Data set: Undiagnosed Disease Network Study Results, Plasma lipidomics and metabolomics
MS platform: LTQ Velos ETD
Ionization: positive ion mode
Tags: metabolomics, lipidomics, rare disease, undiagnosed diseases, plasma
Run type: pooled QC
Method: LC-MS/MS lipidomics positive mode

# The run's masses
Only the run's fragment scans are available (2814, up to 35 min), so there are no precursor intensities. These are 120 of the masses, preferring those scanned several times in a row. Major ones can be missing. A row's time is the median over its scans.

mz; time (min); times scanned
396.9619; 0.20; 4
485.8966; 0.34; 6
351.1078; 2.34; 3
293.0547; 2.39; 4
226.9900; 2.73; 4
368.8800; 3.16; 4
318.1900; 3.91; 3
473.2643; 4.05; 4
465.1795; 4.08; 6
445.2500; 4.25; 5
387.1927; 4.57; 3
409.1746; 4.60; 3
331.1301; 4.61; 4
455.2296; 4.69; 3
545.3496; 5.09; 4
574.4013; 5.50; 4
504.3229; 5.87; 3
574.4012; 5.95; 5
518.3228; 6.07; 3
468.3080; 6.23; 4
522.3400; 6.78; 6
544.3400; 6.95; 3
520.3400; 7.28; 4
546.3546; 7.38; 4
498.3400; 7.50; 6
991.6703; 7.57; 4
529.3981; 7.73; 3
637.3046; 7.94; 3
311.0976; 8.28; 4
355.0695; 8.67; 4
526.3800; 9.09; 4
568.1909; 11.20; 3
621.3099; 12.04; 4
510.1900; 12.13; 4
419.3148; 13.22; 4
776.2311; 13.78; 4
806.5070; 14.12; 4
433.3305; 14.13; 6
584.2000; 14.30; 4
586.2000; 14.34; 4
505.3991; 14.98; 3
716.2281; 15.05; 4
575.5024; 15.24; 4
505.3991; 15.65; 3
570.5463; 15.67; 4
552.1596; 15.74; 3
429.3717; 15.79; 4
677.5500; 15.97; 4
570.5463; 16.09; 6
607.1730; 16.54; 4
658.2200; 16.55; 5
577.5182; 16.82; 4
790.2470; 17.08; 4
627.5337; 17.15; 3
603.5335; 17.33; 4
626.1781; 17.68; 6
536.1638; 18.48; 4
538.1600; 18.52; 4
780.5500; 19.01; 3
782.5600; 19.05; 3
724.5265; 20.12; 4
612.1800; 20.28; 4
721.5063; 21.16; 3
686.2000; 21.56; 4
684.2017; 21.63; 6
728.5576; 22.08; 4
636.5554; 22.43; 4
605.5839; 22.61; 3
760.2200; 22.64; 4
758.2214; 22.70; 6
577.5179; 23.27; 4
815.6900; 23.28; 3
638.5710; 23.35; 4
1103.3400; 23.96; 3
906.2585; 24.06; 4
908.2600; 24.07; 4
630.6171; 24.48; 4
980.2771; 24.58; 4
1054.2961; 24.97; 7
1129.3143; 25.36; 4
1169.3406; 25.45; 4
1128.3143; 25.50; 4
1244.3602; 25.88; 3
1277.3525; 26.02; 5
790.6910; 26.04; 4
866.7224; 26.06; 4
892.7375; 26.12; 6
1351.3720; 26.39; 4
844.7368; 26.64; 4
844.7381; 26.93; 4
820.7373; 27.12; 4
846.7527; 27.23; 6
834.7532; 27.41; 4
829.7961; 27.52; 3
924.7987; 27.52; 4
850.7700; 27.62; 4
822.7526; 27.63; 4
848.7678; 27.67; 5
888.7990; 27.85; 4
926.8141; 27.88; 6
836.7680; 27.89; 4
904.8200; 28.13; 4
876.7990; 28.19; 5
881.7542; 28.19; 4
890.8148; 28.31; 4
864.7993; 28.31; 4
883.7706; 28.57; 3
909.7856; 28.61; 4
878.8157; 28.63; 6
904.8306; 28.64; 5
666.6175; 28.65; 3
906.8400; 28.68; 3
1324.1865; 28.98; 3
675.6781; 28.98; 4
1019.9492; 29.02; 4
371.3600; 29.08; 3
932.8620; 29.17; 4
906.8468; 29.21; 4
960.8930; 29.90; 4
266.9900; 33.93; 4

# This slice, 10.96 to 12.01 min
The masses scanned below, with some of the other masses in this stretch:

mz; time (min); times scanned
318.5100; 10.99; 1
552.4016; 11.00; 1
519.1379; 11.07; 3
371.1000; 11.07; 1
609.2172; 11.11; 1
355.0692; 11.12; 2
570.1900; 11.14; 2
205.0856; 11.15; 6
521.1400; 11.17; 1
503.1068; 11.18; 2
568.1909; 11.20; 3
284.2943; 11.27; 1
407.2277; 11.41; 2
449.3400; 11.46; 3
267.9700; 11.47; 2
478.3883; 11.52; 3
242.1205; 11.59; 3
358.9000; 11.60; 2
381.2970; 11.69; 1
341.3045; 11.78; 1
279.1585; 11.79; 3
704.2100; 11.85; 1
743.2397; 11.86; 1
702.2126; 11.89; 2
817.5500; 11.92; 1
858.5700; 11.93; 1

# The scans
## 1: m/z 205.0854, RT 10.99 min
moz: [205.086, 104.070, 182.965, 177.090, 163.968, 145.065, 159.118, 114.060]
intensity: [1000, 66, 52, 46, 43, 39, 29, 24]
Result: Tentative composition C12H13O3+. This scan alone may not settle the call.

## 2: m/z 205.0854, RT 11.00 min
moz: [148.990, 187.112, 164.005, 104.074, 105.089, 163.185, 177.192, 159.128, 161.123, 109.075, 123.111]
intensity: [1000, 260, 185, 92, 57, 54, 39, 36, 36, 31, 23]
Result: Tentative composition C12H13O3+. This scan alone may not settle the call. Some main peaks are unassigned, so the spectrum may be mixed.

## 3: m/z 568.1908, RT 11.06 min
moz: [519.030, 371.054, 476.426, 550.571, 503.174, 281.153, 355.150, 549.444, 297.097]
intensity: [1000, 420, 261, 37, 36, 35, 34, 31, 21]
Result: Reads as siloxane background ion. This scan alone may not settle the call.

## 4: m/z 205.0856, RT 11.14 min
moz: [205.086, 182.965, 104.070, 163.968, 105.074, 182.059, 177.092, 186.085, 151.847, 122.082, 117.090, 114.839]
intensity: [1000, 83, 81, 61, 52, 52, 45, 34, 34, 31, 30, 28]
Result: Composition C12H13O3+; not identified further. This scan alone may not settle the call.

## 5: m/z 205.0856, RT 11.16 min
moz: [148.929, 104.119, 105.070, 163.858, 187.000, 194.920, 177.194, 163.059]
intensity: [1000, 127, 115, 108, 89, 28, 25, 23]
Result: Composition C12H13O3+; not identified further. This scan alone may not settle the call. Some main peaks are unassigned, so the spectrum may be mixed.

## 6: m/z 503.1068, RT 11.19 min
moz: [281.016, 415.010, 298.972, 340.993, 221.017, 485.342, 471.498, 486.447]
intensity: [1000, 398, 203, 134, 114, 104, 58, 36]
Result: Reads as siloxane background ion. This scan alone may not settle the call.

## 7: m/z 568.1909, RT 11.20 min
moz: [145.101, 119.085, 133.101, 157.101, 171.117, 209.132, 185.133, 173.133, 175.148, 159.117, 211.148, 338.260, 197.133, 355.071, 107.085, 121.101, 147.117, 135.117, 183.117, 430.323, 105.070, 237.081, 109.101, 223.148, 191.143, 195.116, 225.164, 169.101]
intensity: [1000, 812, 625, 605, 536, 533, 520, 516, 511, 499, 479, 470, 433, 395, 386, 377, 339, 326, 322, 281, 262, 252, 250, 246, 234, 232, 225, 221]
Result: Fragments with one fitting formula: 173.133 C13H17+, 171.117 C13H15+, 169.101 C13H13+, 159.117 C12H15+, 157.101 C12H13+, 147.117 C11H15+, 145.101 C11H13+, 135.117 C10H15+, 133.101 C10H13+, 121.101 C9H13+, 119.085 C9H11+, 109.101 C8H13+, 107.085 C8H11+, 105.070 C8H9+. No formula scored well. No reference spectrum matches.

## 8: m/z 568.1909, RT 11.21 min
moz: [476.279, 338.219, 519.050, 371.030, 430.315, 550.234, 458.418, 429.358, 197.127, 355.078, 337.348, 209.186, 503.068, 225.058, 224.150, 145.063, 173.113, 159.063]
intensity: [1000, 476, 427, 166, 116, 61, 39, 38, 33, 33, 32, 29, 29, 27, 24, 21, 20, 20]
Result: Reads as siloxane background ion. This scan alone may not settle the call.

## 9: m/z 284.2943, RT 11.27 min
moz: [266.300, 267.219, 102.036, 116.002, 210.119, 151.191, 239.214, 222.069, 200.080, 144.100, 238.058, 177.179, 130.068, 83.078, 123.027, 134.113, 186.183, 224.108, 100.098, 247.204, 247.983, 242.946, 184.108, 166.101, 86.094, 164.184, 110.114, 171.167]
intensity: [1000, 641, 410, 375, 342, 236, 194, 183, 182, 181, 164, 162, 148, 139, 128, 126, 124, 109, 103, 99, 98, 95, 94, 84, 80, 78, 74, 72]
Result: Tentative composition C18H38NO+. Some main peaks are unassigned, so the spectrum may be mixed.

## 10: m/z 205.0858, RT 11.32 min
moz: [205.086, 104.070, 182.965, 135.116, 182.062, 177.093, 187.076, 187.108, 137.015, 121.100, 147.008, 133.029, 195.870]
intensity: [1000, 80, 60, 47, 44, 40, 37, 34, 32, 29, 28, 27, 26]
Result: Composition C12H13O3+; not identified further. This scan alone may not settle the call.

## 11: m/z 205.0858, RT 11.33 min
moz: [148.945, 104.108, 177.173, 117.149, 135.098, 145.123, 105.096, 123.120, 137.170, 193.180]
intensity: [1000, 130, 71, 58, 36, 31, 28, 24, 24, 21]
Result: Tentative composition C12H13O3+. This scan alone may not settle the call. Some main peaks are unassigned, so the spectrum may be mixed.

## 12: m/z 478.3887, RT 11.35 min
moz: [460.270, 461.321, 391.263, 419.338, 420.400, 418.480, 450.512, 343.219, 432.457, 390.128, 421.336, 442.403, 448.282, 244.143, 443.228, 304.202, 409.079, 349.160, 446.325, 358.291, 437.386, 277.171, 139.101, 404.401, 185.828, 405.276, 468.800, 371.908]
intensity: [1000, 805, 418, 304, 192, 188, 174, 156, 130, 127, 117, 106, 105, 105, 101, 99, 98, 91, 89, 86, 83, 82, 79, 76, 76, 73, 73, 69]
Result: Tentative composition C29H52NO4+. Some main peaks are unassigned, so the spectrum may be mixed.

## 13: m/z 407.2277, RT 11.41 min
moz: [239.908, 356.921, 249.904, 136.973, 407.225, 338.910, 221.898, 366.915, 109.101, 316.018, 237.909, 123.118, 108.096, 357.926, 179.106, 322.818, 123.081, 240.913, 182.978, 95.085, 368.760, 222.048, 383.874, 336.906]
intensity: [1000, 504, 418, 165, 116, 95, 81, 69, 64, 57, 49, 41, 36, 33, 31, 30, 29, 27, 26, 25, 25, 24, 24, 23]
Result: Tentative composition C20H39O4S2+. This scan alone may not settle the call. Some main peaks are unassigned, so the spectrum may be mixed.

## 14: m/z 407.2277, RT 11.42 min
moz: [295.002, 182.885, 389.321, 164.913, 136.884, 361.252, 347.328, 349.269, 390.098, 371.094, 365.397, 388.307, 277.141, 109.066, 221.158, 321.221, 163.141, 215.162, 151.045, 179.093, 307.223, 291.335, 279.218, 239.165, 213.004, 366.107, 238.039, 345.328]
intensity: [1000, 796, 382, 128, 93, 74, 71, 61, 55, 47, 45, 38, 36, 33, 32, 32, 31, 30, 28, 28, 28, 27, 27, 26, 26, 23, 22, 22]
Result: Tentative composition C20H39O4S2+. This scan alone may not settle the call. Some main peaks are unassigned, so the spectrum may be mixed.

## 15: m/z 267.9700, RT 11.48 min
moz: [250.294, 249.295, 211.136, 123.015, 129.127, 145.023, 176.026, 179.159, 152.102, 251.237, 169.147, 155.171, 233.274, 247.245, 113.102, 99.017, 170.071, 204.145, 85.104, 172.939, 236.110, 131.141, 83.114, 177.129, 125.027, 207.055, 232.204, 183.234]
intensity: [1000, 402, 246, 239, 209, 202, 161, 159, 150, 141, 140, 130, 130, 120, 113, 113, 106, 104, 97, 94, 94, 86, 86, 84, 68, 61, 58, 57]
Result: Reads as inorganic or metal-containing ion. This scan alone may not settle the call.

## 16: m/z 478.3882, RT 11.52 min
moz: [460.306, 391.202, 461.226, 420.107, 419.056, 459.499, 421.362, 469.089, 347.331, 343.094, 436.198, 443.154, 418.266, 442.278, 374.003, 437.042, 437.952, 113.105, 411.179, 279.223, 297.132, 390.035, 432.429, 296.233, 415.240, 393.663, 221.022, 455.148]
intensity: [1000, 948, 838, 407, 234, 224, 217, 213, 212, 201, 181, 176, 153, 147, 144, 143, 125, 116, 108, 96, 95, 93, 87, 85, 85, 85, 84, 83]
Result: Tentative composition C29H52NO4+. Some main peaks are unassigned, so the spectrum may be mixed.

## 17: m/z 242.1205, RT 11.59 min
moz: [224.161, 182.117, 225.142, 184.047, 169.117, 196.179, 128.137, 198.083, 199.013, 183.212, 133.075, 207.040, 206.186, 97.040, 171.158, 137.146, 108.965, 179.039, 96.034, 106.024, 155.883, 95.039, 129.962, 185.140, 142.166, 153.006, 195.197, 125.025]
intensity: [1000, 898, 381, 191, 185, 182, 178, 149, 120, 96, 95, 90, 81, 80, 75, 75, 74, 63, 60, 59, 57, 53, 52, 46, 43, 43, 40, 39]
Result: Tentative composition C12H20NO2S+. This scan alone may not settle the call. Some main peaks are unassigned, so the spectrum may be mixed.

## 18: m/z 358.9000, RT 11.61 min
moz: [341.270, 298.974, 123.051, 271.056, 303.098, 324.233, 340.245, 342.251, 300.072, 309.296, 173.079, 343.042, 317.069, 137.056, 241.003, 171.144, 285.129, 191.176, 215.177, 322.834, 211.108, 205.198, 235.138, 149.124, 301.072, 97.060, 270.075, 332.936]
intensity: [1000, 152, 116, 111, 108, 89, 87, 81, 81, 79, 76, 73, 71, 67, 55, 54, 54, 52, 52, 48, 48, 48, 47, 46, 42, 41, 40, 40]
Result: Reads as inorganic or metal-containing ion. This scan alone may not settle the call.

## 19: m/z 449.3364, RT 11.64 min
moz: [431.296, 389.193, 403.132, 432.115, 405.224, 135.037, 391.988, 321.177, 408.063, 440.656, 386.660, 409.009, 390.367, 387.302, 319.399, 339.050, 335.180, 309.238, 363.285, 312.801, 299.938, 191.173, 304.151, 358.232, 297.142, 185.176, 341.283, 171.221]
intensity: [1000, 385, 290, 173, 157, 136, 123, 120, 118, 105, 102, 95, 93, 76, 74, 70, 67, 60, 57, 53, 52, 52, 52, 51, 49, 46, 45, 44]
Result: Composition C26H45N2O4+; not identified further. This scan alone may not settle the call. Some main peaks are unassigned, so the spectrum may be mixed.

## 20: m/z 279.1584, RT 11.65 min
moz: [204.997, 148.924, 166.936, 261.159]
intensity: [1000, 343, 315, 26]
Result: Tentative composition C16H23O4+. Some main peaks are unassigned, so the spectrum may be mixed.

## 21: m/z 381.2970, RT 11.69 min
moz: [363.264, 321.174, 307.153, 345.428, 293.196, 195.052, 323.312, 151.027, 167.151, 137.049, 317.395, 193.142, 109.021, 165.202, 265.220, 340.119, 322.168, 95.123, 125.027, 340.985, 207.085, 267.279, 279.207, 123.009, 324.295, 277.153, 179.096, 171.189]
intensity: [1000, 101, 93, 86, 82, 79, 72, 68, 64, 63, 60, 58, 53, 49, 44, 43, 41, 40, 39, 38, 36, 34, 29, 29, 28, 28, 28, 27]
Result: Tentative composition C21H42NaO4+. This scan alone may not settle the call. Some main peaks are unassigned, so the spectrum may be mixed.

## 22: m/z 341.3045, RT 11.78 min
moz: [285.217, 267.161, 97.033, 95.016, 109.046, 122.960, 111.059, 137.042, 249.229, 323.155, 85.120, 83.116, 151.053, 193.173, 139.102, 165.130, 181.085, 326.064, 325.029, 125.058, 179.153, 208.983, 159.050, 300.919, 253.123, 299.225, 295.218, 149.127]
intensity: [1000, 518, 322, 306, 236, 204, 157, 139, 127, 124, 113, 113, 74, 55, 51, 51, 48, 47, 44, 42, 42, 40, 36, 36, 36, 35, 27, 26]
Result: Tentative composition C21H41O3+. This scan alone may not settle the call. Some main peaks are unassigned, so the spectrum may be mixed.

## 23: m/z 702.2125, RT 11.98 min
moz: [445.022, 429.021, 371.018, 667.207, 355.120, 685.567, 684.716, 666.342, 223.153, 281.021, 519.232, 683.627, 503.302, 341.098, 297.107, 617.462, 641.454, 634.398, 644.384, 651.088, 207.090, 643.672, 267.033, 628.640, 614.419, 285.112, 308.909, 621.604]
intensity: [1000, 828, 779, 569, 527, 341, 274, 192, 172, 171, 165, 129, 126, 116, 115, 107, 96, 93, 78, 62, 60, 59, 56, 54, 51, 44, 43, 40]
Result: Reads as siloxane background ion. This scan alone may not settle the call.

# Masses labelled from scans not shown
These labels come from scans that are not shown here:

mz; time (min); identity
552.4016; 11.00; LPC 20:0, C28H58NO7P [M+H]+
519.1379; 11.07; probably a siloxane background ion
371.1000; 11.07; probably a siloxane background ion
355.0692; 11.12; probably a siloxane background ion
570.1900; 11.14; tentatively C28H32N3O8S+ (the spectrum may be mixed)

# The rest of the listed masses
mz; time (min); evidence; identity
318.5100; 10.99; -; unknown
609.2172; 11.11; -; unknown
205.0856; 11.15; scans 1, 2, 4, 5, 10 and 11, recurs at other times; tentatively C12H13O3+ (perhaps background, or a peak's tail)
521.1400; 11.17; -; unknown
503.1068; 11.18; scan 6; probably a siloxane background ion
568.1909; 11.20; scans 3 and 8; probably a siloxane background ion
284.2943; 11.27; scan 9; tentatively C18H38NO+ (the spectrum may be mixed)
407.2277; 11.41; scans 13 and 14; tentatively C20H39O4S2+ (the spectrum may be mixed)
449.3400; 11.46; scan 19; probably C26H45N2O4+ (the spectrum may be mixed)
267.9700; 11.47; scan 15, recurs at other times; probably an inorganic or metal-containing ion (perhaps background, or a peak's tail)
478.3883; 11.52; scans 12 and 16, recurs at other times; tentatively C29H52NO4+ (the spectrum may be mixed) (perhaps background, or a peak's tail)
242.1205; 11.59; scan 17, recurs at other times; tentatively C12H20NO2S+ (the spectrum may be mixed) (perhaps background, or a peak's tail)
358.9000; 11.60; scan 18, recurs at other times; probably an inorganic or metal-containing ion (perhaps background, or a peak's tail)
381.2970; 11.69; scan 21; tentatively C21H42NaO4+ (the spectrum may be mixed)
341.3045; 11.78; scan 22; tentatively C21H41O3+ (the spectrum may be mixed)
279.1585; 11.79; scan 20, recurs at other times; tentatively C16H23O4+ (the spectrum may be mixed) (perhaps background, or a peak's tail)
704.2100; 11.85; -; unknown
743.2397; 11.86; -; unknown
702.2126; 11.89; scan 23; probably a siloxane background ion
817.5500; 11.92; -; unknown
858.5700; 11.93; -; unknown